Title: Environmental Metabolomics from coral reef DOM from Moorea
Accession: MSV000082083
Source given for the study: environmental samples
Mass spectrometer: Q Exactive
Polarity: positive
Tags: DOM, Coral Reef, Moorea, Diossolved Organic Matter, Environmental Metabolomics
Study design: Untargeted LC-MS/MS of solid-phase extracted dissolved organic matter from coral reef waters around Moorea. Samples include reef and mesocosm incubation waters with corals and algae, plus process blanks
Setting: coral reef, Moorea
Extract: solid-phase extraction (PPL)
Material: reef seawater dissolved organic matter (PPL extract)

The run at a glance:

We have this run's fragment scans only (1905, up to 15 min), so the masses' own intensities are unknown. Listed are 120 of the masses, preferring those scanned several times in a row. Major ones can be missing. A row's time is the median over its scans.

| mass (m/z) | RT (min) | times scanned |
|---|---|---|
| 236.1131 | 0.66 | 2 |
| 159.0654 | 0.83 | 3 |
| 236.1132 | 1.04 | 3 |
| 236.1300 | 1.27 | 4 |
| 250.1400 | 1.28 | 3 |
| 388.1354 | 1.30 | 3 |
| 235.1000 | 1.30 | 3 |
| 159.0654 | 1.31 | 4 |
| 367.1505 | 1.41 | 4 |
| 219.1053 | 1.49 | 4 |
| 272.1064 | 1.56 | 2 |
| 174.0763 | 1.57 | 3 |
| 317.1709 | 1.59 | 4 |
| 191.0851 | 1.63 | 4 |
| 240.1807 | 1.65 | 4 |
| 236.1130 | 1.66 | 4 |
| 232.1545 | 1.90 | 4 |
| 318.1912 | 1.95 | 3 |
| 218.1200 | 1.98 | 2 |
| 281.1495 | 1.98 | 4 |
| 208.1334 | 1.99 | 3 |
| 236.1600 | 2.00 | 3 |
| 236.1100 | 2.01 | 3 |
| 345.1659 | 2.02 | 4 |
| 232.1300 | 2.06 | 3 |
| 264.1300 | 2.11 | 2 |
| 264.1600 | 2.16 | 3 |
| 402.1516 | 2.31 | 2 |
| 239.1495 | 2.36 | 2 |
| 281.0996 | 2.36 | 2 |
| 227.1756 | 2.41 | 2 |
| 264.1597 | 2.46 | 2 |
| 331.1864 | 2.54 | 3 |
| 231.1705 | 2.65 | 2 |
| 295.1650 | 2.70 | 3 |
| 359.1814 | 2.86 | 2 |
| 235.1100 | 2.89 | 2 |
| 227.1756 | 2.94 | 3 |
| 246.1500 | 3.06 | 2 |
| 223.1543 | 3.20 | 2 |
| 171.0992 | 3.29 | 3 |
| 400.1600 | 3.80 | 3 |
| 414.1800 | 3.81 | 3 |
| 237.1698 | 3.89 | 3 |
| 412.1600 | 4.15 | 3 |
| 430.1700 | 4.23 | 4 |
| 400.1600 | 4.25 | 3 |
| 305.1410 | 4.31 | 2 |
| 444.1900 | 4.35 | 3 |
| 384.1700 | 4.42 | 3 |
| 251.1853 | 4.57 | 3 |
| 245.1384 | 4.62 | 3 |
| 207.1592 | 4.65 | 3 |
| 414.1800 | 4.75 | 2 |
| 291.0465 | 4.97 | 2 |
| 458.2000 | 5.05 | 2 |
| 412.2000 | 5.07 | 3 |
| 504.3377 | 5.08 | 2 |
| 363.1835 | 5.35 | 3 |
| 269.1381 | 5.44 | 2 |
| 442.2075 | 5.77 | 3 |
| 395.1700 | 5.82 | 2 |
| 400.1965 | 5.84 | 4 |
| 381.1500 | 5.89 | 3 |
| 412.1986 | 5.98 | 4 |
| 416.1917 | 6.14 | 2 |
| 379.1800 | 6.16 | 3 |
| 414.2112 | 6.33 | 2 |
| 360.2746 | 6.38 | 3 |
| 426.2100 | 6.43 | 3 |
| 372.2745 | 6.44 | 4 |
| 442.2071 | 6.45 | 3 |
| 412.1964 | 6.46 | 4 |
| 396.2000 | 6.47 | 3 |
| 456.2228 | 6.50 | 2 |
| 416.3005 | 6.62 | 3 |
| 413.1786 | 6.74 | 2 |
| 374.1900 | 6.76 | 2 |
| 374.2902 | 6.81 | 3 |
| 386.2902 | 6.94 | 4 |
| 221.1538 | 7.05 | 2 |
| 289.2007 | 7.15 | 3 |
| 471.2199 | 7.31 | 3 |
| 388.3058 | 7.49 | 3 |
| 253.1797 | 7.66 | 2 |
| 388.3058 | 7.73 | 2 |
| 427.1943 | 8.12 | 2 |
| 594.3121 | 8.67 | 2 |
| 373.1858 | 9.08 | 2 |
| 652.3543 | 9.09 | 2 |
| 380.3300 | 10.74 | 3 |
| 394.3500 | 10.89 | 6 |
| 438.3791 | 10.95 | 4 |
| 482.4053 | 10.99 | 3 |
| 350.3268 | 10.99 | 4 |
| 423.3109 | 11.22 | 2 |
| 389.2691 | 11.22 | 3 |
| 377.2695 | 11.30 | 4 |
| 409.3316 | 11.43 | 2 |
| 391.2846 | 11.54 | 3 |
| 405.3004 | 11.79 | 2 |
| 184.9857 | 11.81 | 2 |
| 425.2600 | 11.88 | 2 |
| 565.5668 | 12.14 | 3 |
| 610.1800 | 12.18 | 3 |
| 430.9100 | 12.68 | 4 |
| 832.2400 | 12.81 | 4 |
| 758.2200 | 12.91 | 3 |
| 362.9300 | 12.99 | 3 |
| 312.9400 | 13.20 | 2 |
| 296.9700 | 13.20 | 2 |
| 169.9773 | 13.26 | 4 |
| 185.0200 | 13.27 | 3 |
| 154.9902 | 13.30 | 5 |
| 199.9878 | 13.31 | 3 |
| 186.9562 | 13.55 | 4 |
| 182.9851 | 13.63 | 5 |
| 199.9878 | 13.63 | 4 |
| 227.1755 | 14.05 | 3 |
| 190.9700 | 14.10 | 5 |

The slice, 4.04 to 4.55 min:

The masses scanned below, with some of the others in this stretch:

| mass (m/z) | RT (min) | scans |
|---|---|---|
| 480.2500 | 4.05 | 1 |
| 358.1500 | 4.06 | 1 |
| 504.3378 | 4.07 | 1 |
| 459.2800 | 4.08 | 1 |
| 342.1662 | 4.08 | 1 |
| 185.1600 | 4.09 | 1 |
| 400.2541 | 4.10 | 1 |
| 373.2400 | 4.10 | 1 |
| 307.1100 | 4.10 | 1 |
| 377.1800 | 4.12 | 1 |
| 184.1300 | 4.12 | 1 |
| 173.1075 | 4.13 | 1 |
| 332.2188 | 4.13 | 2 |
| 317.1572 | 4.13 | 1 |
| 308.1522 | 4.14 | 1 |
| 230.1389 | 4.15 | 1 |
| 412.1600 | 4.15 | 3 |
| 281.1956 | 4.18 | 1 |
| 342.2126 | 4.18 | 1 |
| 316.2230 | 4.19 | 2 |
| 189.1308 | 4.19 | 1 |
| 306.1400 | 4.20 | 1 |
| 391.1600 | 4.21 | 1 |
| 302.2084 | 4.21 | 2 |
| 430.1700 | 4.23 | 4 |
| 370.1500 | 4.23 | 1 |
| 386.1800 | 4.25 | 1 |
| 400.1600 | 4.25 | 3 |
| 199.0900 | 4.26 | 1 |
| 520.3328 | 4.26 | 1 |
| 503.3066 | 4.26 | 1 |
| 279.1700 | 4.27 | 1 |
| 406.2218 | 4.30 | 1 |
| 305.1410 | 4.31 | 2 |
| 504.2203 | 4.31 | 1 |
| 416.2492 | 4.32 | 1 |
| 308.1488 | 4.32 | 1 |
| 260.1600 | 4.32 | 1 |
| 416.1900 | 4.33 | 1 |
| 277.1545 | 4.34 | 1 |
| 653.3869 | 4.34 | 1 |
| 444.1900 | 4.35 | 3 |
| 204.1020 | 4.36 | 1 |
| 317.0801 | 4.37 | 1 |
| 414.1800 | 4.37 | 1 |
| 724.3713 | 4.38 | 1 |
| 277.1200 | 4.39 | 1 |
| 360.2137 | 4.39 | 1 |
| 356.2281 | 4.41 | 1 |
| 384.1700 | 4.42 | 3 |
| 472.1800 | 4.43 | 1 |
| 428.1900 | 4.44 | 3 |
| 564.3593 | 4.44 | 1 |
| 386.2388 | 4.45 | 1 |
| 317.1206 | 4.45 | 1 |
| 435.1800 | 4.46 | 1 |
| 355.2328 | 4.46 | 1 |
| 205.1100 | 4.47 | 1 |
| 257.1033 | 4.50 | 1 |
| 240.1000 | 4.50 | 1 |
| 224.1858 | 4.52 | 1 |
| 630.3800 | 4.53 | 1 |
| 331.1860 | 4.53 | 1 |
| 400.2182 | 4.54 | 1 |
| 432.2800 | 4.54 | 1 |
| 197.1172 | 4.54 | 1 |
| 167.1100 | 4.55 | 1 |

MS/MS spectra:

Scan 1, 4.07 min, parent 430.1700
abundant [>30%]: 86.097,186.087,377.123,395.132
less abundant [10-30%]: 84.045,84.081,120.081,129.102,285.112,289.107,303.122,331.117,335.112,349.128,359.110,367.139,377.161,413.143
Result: Composition C19H28NO10+; not identified further. A better scan would help confirm this.
Peak formulas, by exact mass: 285.112 C17H17O4+ | 289.107 C16H17O5+ | 331.117 C18H19O6+ | 335.112 C17H19O7+ | 349.128 C18H21O7+ | 367.139 C18H23O8+ loss of CH5NO2 | 377.123 C19H21O8+ loss of 2 H2O + NH3

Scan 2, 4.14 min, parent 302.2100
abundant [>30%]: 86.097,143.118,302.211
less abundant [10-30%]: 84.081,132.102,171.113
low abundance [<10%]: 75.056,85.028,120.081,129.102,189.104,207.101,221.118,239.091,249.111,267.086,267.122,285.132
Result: By mass alone: 132.102 C6H14NO2+, 120.081 C8H10N+, 86.097 C5H12N+, 85.028 C4H5O2+, 84.081 C5H10N+, 75.056 C2H7N2O+. Commonly read as 86.097 (leucine or isoleucine immonium), though other structures fit.

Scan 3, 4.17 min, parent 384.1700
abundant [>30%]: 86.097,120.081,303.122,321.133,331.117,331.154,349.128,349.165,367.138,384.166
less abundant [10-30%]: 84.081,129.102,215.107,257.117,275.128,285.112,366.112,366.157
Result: Likely metal adduct ion.

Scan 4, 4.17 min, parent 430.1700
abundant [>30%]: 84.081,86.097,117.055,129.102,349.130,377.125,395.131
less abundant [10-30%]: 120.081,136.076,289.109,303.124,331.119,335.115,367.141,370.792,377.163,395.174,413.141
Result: Composition C19H28NO10+; not identified further. A better scan would help confirm this.

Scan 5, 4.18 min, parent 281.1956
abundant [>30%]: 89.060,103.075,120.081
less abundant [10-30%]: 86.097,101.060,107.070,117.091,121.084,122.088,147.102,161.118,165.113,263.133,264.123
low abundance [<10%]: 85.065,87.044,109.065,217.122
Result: By mass alone: 165.113 C7H17O4+, 161.118 C8H17O3+, 147.102 C7H15O3+, 120.081 C8H10N+, 117.091 C6H13O2+, 107.070 C4H11O3+, 103.075 C5H11O2+, 89.060 C4H9O2+, 86.097 C5H12N+. Commonly read as 120.081 (phenylalanine immonium), 89.060 (polyethylene glycol unit), though other structures fit.

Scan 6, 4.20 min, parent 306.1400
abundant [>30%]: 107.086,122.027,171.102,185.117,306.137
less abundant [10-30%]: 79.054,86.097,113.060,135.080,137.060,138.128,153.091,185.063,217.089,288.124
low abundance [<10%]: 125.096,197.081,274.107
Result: By mass alone: 86.097 C5H12N+, 79.054 C6H7+.

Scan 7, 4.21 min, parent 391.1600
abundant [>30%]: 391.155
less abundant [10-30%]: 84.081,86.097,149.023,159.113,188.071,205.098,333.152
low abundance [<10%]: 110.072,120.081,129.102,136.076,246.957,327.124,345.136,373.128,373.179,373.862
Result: By mass alone: 159.113 C7H15N2O2+, 136.076 C8H10NO+, 129.102 C6H13N2O+, 120.081 C8H10N+, 110.072 C5H8N3+, 86.097 C5H12N+, 84.081 C5H10N+. Commonly read as 136.076 (tyrosine immonium), 120.081 (phenylalanine immonium), 86.097 (leucine or isoleucine immonium), though other structures fit.

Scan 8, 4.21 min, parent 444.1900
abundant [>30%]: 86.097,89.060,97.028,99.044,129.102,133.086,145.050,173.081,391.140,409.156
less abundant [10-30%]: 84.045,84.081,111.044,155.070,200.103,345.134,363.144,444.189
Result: By mass alone: 173.081 C8H13O4+, 155.070 C8H11O3+, 145.050 C6H9O4+, 133.086 C6H13O3+, 129.102 C6H13N2O+, 111.044 C6H7O2+, 99.044 C5H7O2+, 97.028 C5H5O2+, 89.060 C4H9O2+, 86.097 C5H12N+, 84.081 C5H10N+, 84.045 C4H6NO+. Commonly read as 133.086 (polyethylene glycol unit), 89.060 (polyethylene glycol unit), 86.097 (leucine or isoleucine immonium), though other structures fit. Tentative formulas, best first: C19H31N3O7P+ 0.10.

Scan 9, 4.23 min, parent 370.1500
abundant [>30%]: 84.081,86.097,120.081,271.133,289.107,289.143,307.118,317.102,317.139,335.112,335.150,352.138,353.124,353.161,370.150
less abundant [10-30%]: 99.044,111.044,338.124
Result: Composition C17H24NO8+; not identified further.
Peak formulas, by exact mass: 99.044 C5H7O2+ | 111.044 C6H7O2+ | 289.107 C16H17O5+ | 307.118 C16H19O6+ loss of CH5NO2 | 317.102 C17H17O6+ loss of 2 H2O + NH3 | 335.112 C17H19O7+ loss of H2O + NH3 | 338.124 C16H20NO7+ loss of CH4O | 352.138 C17H22NO7+ loss of H2O | 353.124 C17H21O8+ loss of NH3 | 370.150 C17H24NO8+ precursor

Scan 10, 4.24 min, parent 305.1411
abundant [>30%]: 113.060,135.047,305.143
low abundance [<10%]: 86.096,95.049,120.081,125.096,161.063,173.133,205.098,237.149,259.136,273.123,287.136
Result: Tentative composition C14H25O5S+.
Peak formulas, by exact mass: 113.060 C6H9O2+ | 135.047 C5H11O2S+ | 305.143 C14H25O5S+ precursor

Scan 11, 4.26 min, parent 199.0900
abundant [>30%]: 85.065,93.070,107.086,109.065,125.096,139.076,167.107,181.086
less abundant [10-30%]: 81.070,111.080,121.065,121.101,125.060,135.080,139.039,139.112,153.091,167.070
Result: By mass alone: 139.112 C9H15O+, 135.080 C9H11O+, 125.096 C8H13O+, 121.101 C9H13+, 121.065 C8H9O+, 111.080 C7H11O+, 109.065 C7H9O+, 107.086 C8H11+, 93.070 C7H9+, 85.065 C5H9O+, 81.070 C6H9+. Tentative formulas, best first: C9H15N2OS+ 0.34.

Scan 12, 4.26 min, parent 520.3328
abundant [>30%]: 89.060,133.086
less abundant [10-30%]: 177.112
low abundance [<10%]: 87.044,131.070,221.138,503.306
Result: Putatively undecaethylene glycol (C22H46O12, [M+NH4]+): OCCOCCOCCOCCOCCOCCOCCOCCOCCOCCOCCO.
Peak formulas, by exact mass: 87.044 C4H7O2+ | 89.060 C4H9O2+ | 131.070 C6H11O3+ | 133.086 C6H13O3+ | 177.112 C8H17O4+ | 221.138 C10H21O5+ | 503.306 C22H47O12+ loss of NH3

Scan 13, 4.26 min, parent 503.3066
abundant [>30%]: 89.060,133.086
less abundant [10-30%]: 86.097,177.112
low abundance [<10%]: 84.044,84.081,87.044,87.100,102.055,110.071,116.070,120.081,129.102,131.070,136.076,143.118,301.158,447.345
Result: Elutes with scan 12, and together they fit one molecule, C22H46O12, as [M+NH4]+ there and [M+H]+ here. Without that clue: By mass alone: 133.086 C6H13O3+, 129.102 C6H13N2O+, 120.081 C8H10N+, 89.060 C4H9O2+, 87.044 C4H7O2+, 86.097 C5H12N+, 84.081 C5H10N+, 84.044 C4H6NO+. Commonly read as 133.086 (polyethylene glycol unit), 89.060 (polyethylene glycol unit), 86.097 (leucine or isoleucine immonium), though other structures fit.

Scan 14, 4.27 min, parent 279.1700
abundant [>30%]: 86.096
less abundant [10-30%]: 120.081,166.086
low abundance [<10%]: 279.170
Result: Likely H-Leu-Phe-OH, CC(C)CC(N)C(=O)NC(Cc1ccccc1)C(=O)O or a close isomer (C15H22N2O3, [M+H]+).
Candidates for C15H22N2O3 [M+H]+, with the chance of each: 38% H-Leu-Phe-OH, CC(C)CC(N)C(=O)NC(Cc1ccccc1)C(=O)O | 6% H-Ile-Phe, CCC(C)C(N)C(=O)NC(Cc1ccccc1)C(=O)O | 56% something else
Peak formulas, by exact mass: 86.096 C5H12N+ | 120.081 C8H10N+ | 166.086 C9H12NO2+ | 279.170 C15H23N2O3+ precursor

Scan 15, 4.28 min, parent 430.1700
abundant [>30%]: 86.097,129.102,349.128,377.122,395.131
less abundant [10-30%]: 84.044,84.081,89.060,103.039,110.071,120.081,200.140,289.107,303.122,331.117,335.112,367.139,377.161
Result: Composition C19H28NO10+; not identified further. A better scan would help confirm this.
Peak formulas, by exact mass: 89.060 C4H9O2+ | 103.039 C4H7O3+ | 289.107 C16H17O5+ | 331.117 C18H19O6+ | 335.112 C17H19O7+ | 349.128 C18H21O7+ | 367.139 C18H23O8+ loss of CH5NO2 | 377.122 C19H21O8+ loss of 2 H2O + NH3

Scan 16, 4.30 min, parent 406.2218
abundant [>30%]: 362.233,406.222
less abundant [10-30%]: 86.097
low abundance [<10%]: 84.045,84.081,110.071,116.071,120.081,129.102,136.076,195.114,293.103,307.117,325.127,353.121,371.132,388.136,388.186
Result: Tentative composition C22H32NO6+.
Peak formulas, by exact mass: 84.045 C4H6NO+ | 84.081 C5H10N+ | 86.097 C5H12N+ | 116.071 C5H10NO2+ | 120.081 C8H10N+ | 136.076 C8H10NO+ | 293.103 C15H17O6+ | 307.117 C16H19O6+ loss of C6H13N | 362.233 C21H32NO4+ loss of CO2 | 406.222 C22H32NO6+ precursor

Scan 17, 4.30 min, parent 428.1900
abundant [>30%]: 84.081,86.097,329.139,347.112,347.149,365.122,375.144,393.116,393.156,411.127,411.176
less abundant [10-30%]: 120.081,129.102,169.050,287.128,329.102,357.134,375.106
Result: Tentative composition C20H30NO9+. A better scan would help confirm this.
Peak formulas, by exact mass: 169.050 C8H9O4+ | 287.128 C17H19O4+ | 329.102 C18H17O6+ | 329.139 C19H21O5+ | 347.112 C18H19O7+ | 347.149 C19H23O6+ | 357.134 C20H21O6+ | 375.144 C20H23O7+ loss of 2 H2O + NH3 | 393.156 C20H25O8+ loss of H2O + NH3

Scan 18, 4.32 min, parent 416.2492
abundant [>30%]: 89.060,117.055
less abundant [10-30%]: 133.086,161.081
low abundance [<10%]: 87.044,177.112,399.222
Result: [M+NH4]+ of C17H34O10; a weak lead is COC(=O)COCCOCCOCCOCCOCCOCCOCCO or something close to it. Likely class: Carboxylic acids and derivatives.
Candidates for C17H34O10 [M+NH4]+, with the chance of each: 38% COC(=O)COCCOCCOCCOCCOCCOCCOCCO | 62% something else
Peak formulas, by exact mass: 89.060 C4H9O2+ | 117.055 C5H9O3+ | 133.086 C6H13O3+ | 161.081 C7H13O4+ | 177.112 C8H17O4+ | 399.222 C17H35O10+ loss of NH3

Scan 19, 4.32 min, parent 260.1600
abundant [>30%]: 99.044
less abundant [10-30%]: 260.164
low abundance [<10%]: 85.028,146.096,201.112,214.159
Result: By mass alone: 99.044 C5H7O2+. Tentative formulas, best first: C11H22N3O4+ 0.27.

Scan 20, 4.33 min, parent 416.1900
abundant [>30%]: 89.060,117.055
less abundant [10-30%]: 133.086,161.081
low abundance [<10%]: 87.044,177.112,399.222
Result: Tentative composition C19H30NO9+.
Candidates for C19H26O9 [M+NH4]+, with the chance of each: 31% COC(=O)COCCOCCOCCOCCOC(=O)C(=O)c1ccccc1 | 69% something else
Peak formulas, by exact mass: 89.060 C4H9O2+ | 117.055 C5H9O3+ | 133.086 C6H13O3+ | 161.081 C7H13O4+ | 177.112 C8H17O4+

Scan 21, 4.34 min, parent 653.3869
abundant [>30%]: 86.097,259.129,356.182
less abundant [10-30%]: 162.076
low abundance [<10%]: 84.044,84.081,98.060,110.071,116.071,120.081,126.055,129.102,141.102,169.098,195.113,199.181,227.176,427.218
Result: Tentative formulas, best first: C31H53N6O9+ 0.66. Top candidate: [M+H]+ of C31H52N6O9. Assuming C31H53N6O9+: fragments: 427.218 C19H31N4O7+, 356.182 C16H26N3O6+, 259.129 C11H19N2O5+, 227.176 C12H23N2O2+, 199.181 C11H23N2O+, 195.113 C10H15N2O2+, 169.098 C8H13N2O2+, 162.076 C6H12NO4+, 141.102 C7H13N2O+, 129.102 C6H13N2O+, 126.055 C6H8NO2+, 120.081 C8H10N+, 110.071 C5H8N3+, 86.097 C5H12N+, 84.081 C5H10N+, 84.044 C4H6NO+.

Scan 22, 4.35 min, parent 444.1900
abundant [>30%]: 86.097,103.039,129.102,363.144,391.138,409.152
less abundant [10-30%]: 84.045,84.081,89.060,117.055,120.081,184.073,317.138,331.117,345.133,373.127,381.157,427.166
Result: Losses from the precursor: H2O + NH3 to 409.152. By mass alone: 129.102 C6H13N2O+, 120.081 C8H10N+, 117.055 C5H9O3+, 103.039 C4H7O3+, 89.060 C4H9O2+, 86.097 C5H12N+, 84.081 C5H10N+, 84.045 C4H6NO+. Commonly read as 120.081 (phenylalanine immonium), 89.060 (polyethylene glycol unit), 84.081 (lysine or pipecolate immonium), though other structures fit.

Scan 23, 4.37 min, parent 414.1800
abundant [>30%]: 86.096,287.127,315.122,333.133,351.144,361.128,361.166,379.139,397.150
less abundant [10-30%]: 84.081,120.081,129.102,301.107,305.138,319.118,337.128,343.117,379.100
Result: Likely metal adduct ion.

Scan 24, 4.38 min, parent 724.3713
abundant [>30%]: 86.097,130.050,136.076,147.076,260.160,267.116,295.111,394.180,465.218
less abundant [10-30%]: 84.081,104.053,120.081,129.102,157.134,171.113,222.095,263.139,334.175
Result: By mass alone: 171.113 C8H15N2O2+, 157.134 C8H17N2O+, 147.076 C5H11N2O3+, 136.076 C8H10NO+, 130.050 C5H8NO3+, 129.102 C6H13N2O+, 120.081 C8H10N+, 86.097 C5H12N+, 84.081 C5H10N+. Commonly read as 136.076 (tyrosine immonium), 120.081 (phenylalanine immonium), 86.097 (leucine or isoleucine immonium), though other structures fit.

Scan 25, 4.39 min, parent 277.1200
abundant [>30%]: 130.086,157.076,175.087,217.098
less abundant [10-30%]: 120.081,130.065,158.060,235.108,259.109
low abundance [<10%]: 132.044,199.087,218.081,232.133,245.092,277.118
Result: Losses from the precursor: H2O to 259.109. By mass alone: 157.076 C10H9N2+, 130.086 C6H12NO2+, 130.065 C9H8N+, 120.081 C8H10N+. Commonly read as 120.081 (phenylalanine immonium), though other structures fit.

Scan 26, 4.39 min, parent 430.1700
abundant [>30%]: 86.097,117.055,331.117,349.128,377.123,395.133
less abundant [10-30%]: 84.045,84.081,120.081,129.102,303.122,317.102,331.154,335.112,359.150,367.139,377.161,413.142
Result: Composition C19H28NO10+; not identified further. A better scan would help confirm this.
Peak formulas, by exact mass: 117.055 C5H9O3+ | 303.122 C17H19O5+ | 317.102 C17H17O6+ | 331.117 C18H19O6+ | 335.112 C17H19O7+ | 349.128 C18H21O7+ | 367.139 C18H23O8+ loss of CH5NO2 | 377.123 C19H21O8+ loss of 2 H2O + NH3 | 395.133 C19H23O9+ loss of H2O + NH3

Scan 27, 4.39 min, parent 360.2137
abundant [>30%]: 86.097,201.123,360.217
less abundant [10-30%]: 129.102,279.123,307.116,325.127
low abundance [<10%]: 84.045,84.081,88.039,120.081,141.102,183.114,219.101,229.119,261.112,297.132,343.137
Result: By mass alone: 141.102 C7H13N2O+, 129.102 C6H13N2O+, 120.081 C8H10N+, 88.039 C3H6NO2+, 86.097 C5H12N+, 84.081 C5H10N+, 84.045 C4H6NO+. Commonly read as 120.081 (phenylalanine immonium), 86.097 (leucine or isoleucine immonium), though other structures fit.

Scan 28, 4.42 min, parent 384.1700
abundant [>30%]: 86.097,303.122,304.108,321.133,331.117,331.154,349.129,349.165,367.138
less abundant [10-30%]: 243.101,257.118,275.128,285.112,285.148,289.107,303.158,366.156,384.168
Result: Likely metal adduct ion.

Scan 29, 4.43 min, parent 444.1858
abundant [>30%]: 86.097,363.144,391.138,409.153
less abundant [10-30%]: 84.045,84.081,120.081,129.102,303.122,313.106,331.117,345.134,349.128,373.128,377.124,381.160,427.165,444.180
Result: Composition C20H30NO10+; not identified further. A better scan would help confirm this.
Peak formulas, by exact mass: 303.122 C17H19O5+ | 313.106 C18H17O5+ | 331.117 C18H19O6+ | 345.134 C19H21O6+ | 349.128 C18H21O7+ | 363.144 C19H23O7+ | 373.128 C20H21O7+ | 377.124 C19H21O8+

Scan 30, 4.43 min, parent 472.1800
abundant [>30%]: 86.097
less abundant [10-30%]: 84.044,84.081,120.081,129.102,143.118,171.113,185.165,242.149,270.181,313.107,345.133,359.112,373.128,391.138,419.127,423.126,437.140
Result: Composition C21H30NO11+; not identified further. A better scan would help confirm this.
Peak formulas, by exact mass: 313.107 C18H17O5+ | 345.133 C19H21O6+ | 359.112 C19H19O7+ | 373.128 C20H21O7+ | 391.138 C20H23O8+

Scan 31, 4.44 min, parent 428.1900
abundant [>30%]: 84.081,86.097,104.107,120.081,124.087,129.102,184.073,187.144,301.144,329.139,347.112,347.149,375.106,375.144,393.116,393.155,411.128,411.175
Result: By mass alone: 129.102 C6H13N2O+, 124.087 C6H10N3+, 120.081 C8H10N+, 104.107 C5H14NO+, 86.097 C5H12N+, 84.081 C5H10N+. Commonly read as 120.081 (phenylalanine immonium), 104.107 (choline), 84.081 (lysine or pipecolate immonium), though other structures fit.

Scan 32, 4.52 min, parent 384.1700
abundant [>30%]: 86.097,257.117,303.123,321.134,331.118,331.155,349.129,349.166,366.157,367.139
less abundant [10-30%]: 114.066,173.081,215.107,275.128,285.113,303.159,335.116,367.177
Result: Likely metal adduct ion.

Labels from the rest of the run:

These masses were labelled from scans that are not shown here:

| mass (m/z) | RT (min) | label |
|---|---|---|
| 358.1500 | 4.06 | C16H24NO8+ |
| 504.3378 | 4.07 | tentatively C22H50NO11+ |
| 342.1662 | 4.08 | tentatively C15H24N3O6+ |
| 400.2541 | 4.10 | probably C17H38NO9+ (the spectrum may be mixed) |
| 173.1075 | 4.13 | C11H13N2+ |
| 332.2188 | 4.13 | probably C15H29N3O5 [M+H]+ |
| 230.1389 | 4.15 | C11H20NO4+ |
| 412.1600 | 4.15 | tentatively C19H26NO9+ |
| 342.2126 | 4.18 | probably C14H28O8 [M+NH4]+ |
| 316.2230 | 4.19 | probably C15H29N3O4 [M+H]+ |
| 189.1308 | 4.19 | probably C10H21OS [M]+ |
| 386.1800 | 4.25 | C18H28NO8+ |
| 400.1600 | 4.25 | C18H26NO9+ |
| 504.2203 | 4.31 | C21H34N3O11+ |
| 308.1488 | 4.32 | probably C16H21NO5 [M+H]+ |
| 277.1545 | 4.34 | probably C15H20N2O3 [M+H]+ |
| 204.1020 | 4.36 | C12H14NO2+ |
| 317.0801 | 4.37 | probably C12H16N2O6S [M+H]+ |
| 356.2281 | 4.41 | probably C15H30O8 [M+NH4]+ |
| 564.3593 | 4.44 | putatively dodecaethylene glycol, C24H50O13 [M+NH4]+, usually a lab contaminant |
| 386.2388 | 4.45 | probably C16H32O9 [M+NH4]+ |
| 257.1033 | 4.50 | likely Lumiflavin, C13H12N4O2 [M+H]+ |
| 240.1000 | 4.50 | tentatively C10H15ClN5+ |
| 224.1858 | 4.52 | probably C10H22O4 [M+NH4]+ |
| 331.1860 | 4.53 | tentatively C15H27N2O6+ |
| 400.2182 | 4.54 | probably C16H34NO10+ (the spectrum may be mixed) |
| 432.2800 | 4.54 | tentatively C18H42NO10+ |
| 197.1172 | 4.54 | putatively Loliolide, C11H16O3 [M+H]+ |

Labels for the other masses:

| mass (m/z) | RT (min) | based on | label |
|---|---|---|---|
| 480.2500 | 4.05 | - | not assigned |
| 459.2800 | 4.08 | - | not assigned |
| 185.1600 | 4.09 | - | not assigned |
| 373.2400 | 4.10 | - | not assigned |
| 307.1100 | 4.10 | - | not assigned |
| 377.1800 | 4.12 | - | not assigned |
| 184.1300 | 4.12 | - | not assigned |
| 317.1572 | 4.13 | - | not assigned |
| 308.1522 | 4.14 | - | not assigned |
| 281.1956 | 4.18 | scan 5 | not assigned |
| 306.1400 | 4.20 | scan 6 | not assigned |
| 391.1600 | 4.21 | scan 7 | not assigned |
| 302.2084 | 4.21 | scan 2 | not assigned |
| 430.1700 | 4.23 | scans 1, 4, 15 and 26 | probably C19H28NO10+ |
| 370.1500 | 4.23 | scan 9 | C17H24NO8+ |
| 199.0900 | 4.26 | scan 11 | not assigned |
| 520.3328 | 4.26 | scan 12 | putatively undecaethylene glycol, C22H46O12 [M+NH4]+, usually a lab contaminant |
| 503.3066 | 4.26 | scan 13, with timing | probably [M+H]+ of the molecule that gives 520.3328 (putatively undecaethylene glycol), usually a lab contaminant |
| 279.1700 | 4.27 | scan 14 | likely H-Leu-Phe-OH or an isomer, C15H22N2O3 [M+H]+ |
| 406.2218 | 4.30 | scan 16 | tentatively C22H32NO6+ |
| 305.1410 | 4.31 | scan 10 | tentatively C14H25O5S+ |
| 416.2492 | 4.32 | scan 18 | tentatively COC(=O)COCCOCCOCCOCCOCCOCCOCCO or an isomer, C17H34O10 [M+NH4]+, usually a lab contaminant |
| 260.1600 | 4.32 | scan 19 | not assigned |
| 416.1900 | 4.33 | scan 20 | tentatively C19H30NO9+ |
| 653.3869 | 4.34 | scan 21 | not assigned |
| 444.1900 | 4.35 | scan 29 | probably C20H30NO10+ |
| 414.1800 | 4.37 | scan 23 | probably a metal adduct ion |
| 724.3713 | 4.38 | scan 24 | not assigned |
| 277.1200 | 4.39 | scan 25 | not assigned |
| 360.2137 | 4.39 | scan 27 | not assigned |
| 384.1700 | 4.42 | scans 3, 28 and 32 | probably a metal adduct ion |
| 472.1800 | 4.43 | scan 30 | probably C21H30NO11+ |
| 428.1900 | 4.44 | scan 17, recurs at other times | tentatively C20H30NO9+ (perhaps background, or a peak's tail) |
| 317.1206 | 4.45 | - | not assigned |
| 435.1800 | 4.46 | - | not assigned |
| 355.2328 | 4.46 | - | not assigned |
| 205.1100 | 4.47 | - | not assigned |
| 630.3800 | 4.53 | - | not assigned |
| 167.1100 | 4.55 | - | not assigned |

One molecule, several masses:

- At 4.26 min, 2 masses probably come from one molecule, putatively undecaethylene glycol (C22H46O12), usually a lab contaminant: 520.3328 [M+NH4]+ and 503.3066 [M+H]+.